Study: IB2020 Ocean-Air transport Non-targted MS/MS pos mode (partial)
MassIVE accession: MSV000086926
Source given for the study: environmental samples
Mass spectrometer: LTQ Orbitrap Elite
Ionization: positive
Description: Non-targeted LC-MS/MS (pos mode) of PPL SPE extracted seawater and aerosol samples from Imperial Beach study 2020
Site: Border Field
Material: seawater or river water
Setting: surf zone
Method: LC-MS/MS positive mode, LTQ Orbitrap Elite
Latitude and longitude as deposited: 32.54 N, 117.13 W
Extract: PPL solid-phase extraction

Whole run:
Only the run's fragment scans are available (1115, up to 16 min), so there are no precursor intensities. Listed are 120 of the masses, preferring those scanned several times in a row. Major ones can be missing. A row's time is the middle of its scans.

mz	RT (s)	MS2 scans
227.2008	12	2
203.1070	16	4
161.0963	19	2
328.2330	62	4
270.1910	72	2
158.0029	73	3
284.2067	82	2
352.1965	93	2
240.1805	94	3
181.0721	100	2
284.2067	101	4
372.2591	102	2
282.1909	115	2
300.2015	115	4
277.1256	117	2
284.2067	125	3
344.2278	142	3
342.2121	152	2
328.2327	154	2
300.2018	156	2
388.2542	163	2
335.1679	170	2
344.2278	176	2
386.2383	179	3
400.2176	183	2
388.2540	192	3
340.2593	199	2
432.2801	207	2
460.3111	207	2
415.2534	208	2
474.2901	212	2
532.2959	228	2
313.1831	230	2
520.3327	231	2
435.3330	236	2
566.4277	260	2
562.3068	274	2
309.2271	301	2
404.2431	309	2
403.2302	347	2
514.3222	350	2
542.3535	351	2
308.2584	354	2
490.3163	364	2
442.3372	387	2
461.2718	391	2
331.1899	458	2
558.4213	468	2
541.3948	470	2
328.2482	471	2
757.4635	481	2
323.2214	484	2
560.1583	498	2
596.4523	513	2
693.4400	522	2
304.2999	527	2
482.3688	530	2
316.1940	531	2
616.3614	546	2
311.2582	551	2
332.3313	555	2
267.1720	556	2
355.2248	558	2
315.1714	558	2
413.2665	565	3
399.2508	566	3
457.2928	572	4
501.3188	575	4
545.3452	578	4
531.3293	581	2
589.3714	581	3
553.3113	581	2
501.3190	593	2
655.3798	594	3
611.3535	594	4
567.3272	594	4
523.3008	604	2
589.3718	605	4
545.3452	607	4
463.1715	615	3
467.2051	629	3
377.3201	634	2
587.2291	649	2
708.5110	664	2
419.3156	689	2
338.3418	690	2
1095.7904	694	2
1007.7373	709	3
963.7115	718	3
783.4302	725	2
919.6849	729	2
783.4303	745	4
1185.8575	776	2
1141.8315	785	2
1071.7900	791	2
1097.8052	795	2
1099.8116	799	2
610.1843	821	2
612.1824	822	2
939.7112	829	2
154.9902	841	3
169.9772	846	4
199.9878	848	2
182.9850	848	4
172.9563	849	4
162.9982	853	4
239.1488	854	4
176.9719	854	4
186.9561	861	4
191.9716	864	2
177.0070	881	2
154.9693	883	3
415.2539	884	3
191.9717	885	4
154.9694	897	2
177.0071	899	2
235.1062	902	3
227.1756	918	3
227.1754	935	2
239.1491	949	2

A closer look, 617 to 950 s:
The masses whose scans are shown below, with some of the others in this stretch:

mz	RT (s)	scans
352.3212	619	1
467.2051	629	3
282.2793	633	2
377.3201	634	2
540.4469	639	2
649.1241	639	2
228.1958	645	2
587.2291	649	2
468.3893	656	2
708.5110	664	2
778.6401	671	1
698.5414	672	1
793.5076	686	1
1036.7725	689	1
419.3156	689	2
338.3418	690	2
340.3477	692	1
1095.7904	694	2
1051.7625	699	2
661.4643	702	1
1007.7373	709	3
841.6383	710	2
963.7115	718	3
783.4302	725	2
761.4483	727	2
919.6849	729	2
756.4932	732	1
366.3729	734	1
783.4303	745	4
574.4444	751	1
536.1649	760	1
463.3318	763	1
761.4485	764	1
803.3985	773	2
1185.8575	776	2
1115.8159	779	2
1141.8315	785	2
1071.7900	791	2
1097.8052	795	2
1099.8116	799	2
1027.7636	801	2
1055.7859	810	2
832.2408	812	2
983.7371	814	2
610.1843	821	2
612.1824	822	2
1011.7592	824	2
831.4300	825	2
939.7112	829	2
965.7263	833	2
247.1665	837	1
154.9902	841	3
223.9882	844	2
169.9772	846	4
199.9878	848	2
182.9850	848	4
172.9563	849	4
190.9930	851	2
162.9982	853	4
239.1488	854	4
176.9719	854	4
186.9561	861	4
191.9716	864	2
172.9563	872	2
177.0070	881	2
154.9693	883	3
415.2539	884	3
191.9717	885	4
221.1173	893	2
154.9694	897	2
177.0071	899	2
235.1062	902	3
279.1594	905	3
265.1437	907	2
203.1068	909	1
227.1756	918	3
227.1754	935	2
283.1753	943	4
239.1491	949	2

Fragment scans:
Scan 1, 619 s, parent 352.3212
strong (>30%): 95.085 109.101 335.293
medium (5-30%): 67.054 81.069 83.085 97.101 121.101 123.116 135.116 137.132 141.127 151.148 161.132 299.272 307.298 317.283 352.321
Tentatively the lipid FA 22:3 (C22H38O2, [M+NH4]+). (p = 0.54).
Peak formulas, by exact mass: 352.321 C22H42NO2+ (precursor); 335.293 C22H39O2+; 317.283 C22H37O+; 307.298 C21H39O+; 299.272 C22H35+; 161.132 C12H17+; 151.148 C11H19+; 141.127 C9H17O+; 137.132 C10H17+; 135.116 C10H15+; 123.116 C9H15+; 121.101 C9H13+; 109.101 C8H13+; 97.101 C7H13+; 95.085 C7H11+; 83.085 C6H11+; 81.069 C6H9+; 67.054 C5H7+

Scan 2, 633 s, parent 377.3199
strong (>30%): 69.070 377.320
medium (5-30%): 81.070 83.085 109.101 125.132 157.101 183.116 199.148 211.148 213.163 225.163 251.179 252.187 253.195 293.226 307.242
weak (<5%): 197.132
Ion formula C28H41+; adduct and structure open. (p = 1.00).
Peak formulas, by exact mass: 377.320 C28H41+ (precursor); 307.242 C23H31+; 293.226 C22H29+; 253.195 C19H25+; 252.187 C19H24+•; 251.179 C19H23+; 225.163 C17H21+; 213.163 C16H21+; 211.148 C16H19+; 199.148 C15H19+; 197.132 C15H17+; 183.116 C14H15+; 157.101 C12H13+; 125.132 C9H17+; 109.101 C8H13+; 83.085 C6H11+; 81.070 C6H9+; 69.070 C5H9+

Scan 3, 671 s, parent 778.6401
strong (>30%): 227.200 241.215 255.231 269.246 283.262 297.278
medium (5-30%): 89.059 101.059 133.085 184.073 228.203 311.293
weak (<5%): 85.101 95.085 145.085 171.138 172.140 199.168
Small ions: 133.085 C6H13O3+, 101.059 C5H9O2+, 89.059 C4H9O2+.

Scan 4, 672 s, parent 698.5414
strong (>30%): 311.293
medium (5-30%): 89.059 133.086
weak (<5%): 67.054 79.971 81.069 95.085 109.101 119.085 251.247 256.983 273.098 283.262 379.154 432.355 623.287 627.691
Ion C36H76NO11+, likely [M+NH4]+ of C36H72O11; structure open. (p = 0.94).
Ranked candidates for C36H72O11 [M+NH4]+: 0.49 CCCCCCCCCCCCCCCCCC(=O)OCCOCCOCCOCCOCCOCCOCCOCCOCCO; 0.51 other
Peak formulas, by exact mass: 311.293 C20H39O2+; 133.086 C6H13O3+; 119.085 C9H11+; 89.059 C4H9O2+

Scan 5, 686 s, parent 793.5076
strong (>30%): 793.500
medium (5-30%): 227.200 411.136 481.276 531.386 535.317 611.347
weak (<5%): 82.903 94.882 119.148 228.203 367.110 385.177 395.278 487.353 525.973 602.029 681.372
Ion formula probably C42H74NaO12+. This scan alone may not settle the call.

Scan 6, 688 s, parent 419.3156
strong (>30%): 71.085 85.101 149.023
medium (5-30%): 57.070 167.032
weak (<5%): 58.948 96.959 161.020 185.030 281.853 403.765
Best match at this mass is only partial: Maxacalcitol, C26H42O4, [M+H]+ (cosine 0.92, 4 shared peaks). Formula candidates: C26H43O4+ 0.84. The first would be C26H42O4 as [M+H]+. Under C26H43O4+: assigned product ions: 167.032 C8H7O4+, 149.023 C8H5O3+, 85.101 C6H13+, 71.085 C5H11+, 57.070 C4H9+.

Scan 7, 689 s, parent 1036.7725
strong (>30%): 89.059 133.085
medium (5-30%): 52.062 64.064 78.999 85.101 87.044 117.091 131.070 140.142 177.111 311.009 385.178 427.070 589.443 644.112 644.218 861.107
Ion C52H110NO18+, likely [M+NH4]+ of C52H106O18; structure open. (p = 0.80).
Ranked candidates for C52H106O18 [M+NH4]+: 0.48 CCCCCCCCCCCCCCCCCCOCCOCCOCCOCCOCCOCCOCCOCCOCCOCCOCCOCCOCCOCCOCCOCCOCCO; 0.52 other
Peak formulas, by exact mass: 385.178 C26H25O3+; 177.111 C8H17O4+; 133.085 C6H13O3+; 131.070 C6H11O3+; 117.091 C6H13O2+; 89.059 C4H9O2+; 87.044 C4H7O2+; 85.101 C6H13+

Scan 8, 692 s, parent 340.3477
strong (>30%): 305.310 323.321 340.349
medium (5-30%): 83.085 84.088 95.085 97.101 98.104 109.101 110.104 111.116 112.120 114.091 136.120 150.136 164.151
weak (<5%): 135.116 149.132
Precursor loses NH3 to 323.321, H2O + NH3 to 305.310. Small ions: 135.116 C10H15+, 114.091 C6H12NO+, 111.116 C8H15+, 109.101 C8H13+, 97.101 C7H13+, 95.085 C7H11+, 83.085 C6H11+.

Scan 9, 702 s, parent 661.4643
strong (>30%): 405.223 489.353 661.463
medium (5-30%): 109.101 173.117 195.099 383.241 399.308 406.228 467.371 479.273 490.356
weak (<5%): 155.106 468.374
Ion formula probably C37H66NaO8+.
Peak formulas, by exact mass: 661.463 C37H66NaO8+ (precursor); 489.353 C28H50NaO5+; 467.371 C28H51O5+; 405.223 C21H34NaO6+; 399.308 C21H44NaO5+; 383.241 C21H35O6+; 195.099 C9H16NaO3+; 173.117 C9H17O3+; 109.101 C8H13+

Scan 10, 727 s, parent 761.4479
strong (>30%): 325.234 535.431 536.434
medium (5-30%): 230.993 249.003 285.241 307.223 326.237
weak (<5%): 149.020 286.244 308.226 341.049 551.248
Tentatively the lipid SQDG 28:0 (C37H70O12S, [M+Na]+). (p = 0.69).
Peak formulas, by exact mass: 535.431 C31H60NaO5+; 325.234 C17H34NaO4+; 307.223 C17H32NaO3+; 285.241 C17H33O3+; 230.993 C6H8NaO6S+

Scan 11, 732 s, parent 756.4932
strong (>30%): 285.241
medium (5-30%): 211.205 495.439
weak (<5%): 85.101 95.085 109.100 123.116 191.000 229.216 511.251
The fragments point to sulfoquinovosyldiacylglycerol: SQDG 14:0_14:0, C37H70O12S, [M+NH4]+. Branching and the place of the chain on the backbone are not determined.
Peak formulas, by exact mass: 495.439 C31H59O4+; 285.241 C17H33O3+; 211.205 C14H27O+

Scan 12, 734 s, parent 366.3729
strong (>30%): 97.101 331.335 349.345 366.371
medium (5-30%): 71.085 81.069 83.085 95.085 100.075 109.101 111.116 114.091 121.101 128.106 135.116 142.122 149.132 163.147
Ion C24H48NO+, likely [M+H]+ of C24H47NO; structure open. (p = 0.96). Likely class: Fatty Acyls.
Peak formulas, by exact mass: 366.371 C24H48NO+ (precursor); 349.345 C24H45O+; 331.335 C24H43+; 163.147 C12H19+; 149.132 C11H17+; 142.122 C8H16NO+; 135.116 C10H15+; 128.106 C7H14NO+; 121.101 C9H13+; 114.091 C6H12NO+; 111.116 C8H15+; 109.101 C8H13+; 100.075 C5H10NO+; 97.101 C7H13+; 95.085 C7H11+; 83.085 C6H11+; 81.069 C6H9+; 71.085 C5H11+

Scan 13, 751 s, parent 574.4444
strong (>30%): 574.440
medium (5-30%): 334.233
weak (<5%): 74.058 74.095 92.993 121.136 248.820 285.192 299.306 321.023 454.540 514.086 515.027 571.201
Ion C33H61NNaO5+, likely [M+Na]+ of C33H61NO5; structure open. This scan alone may not settle the call. (p = 0.92).
Ranked candidates for C33H61NO5 [M+Na]+: 0.21 CC(C)CCCCCCCC=CCCC(=O)OC(CCCCCCCCCCC(C)C)CC(=O)NCC(=O)O; 0.12 2-[8-[(Z)-pentadec-9-enoyl]oxyhexadecanoylamino]acetic acid, CCCCCC=CCCCCCCCC(=O)OC(CCCCCCCC)CCCCCCC(=O)NCC(=O)O; 0.67 other
Peak formulas, by exact mass: 574.440 C33H61NNaO5+ (precursor); 334.233 C18H33NNaO3+

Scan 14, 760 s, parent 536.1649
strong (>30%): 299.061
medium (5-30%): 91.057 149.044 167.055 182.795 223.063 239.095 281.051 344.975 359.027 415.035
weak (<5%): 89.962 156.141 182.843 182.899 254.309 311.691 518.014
Likely siloxane background ion. (p = 0.95)

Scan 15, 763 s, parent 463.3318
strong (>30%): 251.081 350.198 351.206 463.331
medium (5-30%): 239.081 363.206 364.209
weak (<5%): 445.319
Tentatively 1,4-bis(octylamino)anthracene-9,10-dione, CCCCCCCCNc1ccc(NCCCCCCCC)c2c1C(=O)c1ccccc1C2=O or a related isomer (C30H42N2O2, [M+H]+). (p = 0.53). Likely class: Anthracenes.
Ranked candidates for C30H42N2O2 [M+H]+: 0.26 1,4-bis(octylamino)anthracene-9,10-dione, CCCCCCCCNc1ccc(NCCCCCCCC)c2c1C(=O)c1ccccc1C2=O; 0.26 1,4-bis(2-ethylhexylamino)anthracene-9,10-dione, CCCCC(CC)CNc1ccc(NCC(CC)CCCC)c2c1C(=O)c1ccccc1C2=O; 0.48 other
Peak formulas, by exact mass: 463.331 C30H43N2O2+ (precursor); 363.206 C23H27N2O2+; 351.206 C22H27N2O2+; 350.198 C22H26N2O2+•; 251.081 C15H11N2O2+; 239.081 C14H11N2O2+

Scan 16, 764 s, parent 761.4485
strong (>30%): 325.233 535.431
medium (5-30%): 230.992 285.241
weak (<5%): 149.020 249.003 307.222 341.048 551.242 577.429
Tentatively the lipid SQDG 28:0 (C37H70O12S, [M+Na]+). (p = 0.67).
Peak formulas, by exact mass: 535.431 C31H60NaO5+; 325.233 C17H34NaO4+; 285.241 C17H33O3+

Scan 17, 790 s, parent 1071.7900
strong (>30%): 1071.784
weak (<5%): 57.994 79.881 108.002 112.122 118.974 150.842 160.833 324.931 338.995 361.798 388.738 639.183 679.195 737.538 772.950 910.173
Ion formula probably C58H112NaO15+. This ion alone may not settle the call.

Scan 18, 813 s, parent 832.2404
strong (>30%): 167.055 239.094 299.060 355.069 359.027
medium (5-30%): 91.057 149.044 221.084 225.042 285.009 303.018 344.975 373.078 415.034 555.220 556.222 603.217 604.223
Likely siloxane background ion. (p = 0.95)

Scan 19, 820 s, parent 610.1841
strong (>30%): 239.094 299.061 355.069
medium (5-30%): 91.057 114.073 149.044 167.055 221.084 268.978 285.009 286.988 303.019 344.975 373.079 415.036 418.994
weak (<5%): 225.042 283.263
Likely siloxane background ion. (p = 0.95)

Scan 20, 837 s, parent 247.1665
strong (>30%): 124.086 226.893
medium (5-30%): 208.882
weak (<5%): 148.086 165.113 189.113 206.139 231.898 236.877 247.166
Likely inorganic or metal-containing ion. This scan alone may not settle the call. (p = 0.78)

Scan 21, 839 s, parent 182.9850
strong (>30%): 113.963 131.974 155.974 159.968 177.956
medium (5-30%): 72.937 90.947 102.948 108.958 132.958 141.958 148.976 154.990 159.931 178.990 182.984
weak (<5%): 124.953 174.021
Likely inorganic or metal-containing ion. (p = 0.80)

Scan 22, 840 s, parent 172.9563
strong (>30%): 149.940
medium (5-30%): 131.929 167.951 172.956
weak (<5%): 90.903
Likely inorganic or metal-containing ion. (p = 0.80)

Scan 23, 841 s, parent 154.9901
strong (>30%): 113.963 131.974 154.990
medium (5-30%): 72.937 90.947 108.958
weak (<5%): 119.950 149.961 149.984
Likely inorganic or metal-containing ion. (p = 0.80)

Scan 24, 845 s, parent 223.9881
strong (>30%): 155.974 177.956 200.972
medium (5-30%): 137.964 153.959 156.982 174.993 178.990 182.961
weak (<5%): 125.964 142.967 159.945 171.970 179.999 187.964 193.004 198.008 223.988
Likely inorganic or metal-containing ion. (p = 0.80)

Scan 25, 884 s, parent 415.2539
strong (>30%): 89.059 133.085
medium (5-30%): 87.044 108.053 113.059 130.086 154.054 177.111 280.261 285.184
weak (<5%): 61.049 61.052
[M+H]+ of C18H38O10: Nonaethylene glycol, OCCOCCOCCOCCOCCOCCOCCOCCOCCO, or an isomer much like it. (p = 0.92). Likely class: Organooxygen compounds.
Ranked candidates for C18H38O10 [M+H]+: 0.45 Nonaethylene glycol, OCCOCCOCCOCCOCCOCCOCCOCCOCCO; 0.55 other
Peak formulas, by exact mass: 177.111 C8H17O4+; 133.085 C6H13O3+; 113.059 C6H9O2+; 89.059 C4H9O2+; 87.044 C4H7O2+

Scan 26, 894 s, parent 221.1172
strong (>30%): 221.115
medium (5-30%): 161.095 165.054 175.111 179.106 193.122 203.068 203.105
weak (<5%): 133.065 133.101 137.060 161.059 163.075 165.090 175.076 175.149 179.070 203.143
Ion formula C13H17O3+; adduct and structure open. (p = 1.00).
Peak formulas, by exact mass: 221.115 C13H17O3+ (precursor); 203.105 C13H15O2+; 193.122 C12H17O2+; 179.106 C11H15O2+; 179.070 C10H11O3+; 175.111 C12H15O+; 175.076 C11H11O2+; 165.090 C10H13O2+; 165.054 C9H9O3+; 163.075 C10H11O2+; 161.095 C11H13O+; 161.059 C10H9O2+; 137.060 C8H9O2+; 133.101 C10H13+; 133.065 C9H9O+

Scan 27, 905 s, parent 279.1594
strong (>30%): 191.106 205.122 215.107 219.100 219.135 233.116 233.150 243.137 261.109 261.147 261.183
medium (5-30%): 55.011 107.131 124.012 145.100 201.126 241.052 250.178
Ion formula C16H23O4+; adduct and structure open. (p = 0.98).
Peak formulas, by exact mass: 261.147 C16H21O3+; 243.137 C16H19O2+; 233.116 C14H17O3+; 219.100 C13H15O3+; 215.107 C14H15O2+; 205.122 C13H17O2+; 201.126 C14H17O+; 191.106 C12H15O2+; 145.100 C11H13+

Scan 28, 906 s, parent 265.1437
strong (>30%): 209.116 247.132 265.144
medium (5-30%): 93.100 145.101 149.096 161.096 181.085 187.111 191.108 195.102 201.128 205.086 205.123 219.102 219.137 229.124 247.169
Ion C15H21O4+, likely [M+H]+ of C15H20O4; structure open. (p = 0.92).
Peak formulas, by exact mass: 265.144 C15H21O4+ (precursor); 247.132 C15H19O3+; 219.137 C14H19O2+; 219.102 C13H15O3+; 209.116 C12H17O3+; 187.111 C13H15O+; 181.085 C10H13O3+; 161.096 C11H13O+; 149.096 C10H13O+; 145.101 C11H13+

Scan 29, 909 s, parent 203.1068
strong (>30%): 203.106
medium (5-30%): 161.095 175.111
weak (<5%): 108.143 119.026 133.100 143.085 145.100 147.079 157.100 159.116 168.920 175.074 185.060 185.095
Ion formula C13H15O2+; adduct and structure open. (p = 1.00).
Peak formulas, by exact mass: 203.106 C13H15O2+ (precursor); 185.095 C13H13O+; 175.111 C12H15O+; 175.074 C11H11O2+; 161.095 C11H13O+; 159.116 C12H15+; 157.100 C12H13+; 147.079 C10H11O+; 145.100 C11H13+; 143.085 C11H11+; 133.100 C10H13+

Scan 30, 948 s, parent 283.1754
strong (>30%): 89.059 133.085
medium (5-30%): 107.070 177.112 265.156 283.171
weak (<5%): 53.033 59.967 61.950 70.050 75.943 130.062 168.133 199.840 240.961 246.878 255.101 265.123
Ion formula C12H27O7+; adduct and structure open. May be an in-source fragment. (p = 1.00).
Peak formulas, by exact mass: 283.171 C12H27O7+ (precursor); 177.112 C8H17O4+; 133.085 C6H13O3+; 107.070 C4H11O3+; 89.059 C4H9O2+

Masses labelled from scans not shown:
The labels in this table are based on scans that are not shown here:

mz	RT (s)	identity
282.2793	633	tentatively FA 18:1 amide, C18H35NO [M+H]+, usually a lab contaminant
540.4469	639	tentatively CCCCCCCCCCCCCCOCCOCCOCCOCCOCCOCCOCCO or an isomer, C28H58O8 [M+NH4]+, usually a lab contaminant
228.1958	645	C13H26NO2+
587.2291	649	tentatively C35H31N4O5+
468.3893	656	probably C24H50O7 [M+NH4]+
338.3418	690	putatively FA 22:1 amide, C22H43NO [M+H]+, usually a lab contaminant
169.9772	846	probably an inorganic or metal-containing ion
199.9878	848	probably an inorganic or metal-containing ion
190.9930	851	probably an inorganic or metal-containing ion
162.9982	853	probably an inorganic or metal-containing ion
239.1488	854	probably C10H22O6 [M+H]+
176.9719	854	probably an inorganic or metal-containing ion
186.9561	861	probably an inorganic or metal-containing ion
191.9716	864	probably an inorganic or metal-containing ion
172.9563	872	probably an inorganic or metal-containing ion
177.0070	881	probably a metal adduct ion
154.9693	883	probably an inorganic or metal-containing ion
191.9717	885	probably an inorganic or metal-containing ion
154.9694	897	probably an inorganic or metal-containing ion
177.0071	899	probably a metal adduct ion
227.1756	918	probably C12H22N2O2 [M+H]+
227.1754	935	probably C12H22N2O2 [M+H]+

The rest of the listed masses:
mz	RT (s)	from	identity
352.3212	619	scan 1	tentatively FA 22:3, C22H38O2 [M+NH4]+
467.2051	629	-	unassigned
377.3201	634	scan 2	C28H41+
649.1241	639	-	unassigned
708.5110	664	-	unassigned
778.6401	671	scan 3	unassigned
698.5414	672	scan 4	probably C36H72O11 [M+NH4]+
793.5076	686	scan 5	tentatively C42H74NaO12+
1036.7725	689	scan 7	probably C52H106O18 [M+NH4]+
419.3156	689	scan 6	unassigned
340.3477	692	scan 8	unassigned
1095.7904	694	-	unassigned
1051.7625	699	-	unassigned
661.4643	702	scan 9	tentatively C37H66NaO8+
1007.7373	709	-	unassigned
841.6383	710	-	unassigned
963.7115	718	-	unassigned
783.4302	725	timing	probably [M+2Na-H]+ of the molecule that gives 761.4483 (tentatively SQDG 28:0)
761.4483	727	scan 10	tentatively SQDG 28:0, C37H70O12S [M+Na]+
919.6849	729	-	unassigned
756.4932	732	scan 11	SQDG 14:0_14:0, C37H70O12S [M+NH4]+
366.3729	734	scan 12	probably C24H47NO [M+H]+
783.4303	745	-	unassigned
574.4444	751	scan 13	probably C33H61NO5 [M+Na]+
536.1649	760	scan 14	probably a siloxane background ion
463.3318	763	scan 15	tentatively 1,4-bis(octylamino)anthracene-9,10-dione or an isomer, C30H42N2O2 [M+H]+, usually a lab contaminant
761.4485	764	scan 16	tentatively SQDG 28:0, C37H70O12S [M+Na]+
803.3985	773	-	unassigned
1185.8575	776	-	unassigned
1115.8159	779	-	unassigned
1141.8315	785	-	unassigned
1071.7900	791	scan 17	tentatively C58H112NaO15+
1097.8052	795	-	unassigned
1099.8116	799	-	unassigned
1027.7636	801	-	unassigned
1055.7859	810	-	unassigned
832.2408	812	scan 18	probably a siloxane background ion
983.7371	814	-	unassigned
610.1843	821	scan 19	probably a siloxane background ion
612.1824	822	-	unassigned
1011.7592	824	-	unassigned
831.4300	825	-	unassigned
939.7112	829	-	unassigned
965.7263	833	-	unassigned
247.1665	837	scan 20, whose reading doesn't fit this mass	unassigned
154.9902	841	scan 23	probably an inorganic or metal-containing ion
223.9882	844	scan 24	probably an inorganic or metal-containing ion
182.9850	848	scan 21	probably an inorganic or metal-containing ion
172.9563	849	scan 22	probably an inorganic or metal-containing ion
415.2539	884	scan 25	Nonaethylene glycol or an isomer, C18H38O10 [M+H]+, usually a lab contaminant
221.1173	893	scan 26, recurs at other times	C13H17O3+ (perhaps background, or a peak's tail)
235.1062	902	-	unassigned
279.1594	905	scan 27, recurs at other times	C16H23O4+ (perhaps background, or a peak's tail)
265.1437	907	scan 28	probably C15H20O4 [M+H]+
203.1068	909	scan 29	C13H15O2+
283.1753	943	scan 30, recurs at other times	C12H27O7+ (perhaps background, or a peak's tail)
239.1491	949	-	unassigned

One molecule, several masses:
- At 727 s, 2 masses probably come from one molecule, tentatively SQDG 28:0 (C37H70O12S): 761.4483 [M+Na]+ and 783.4302 [M+2Na-H]+.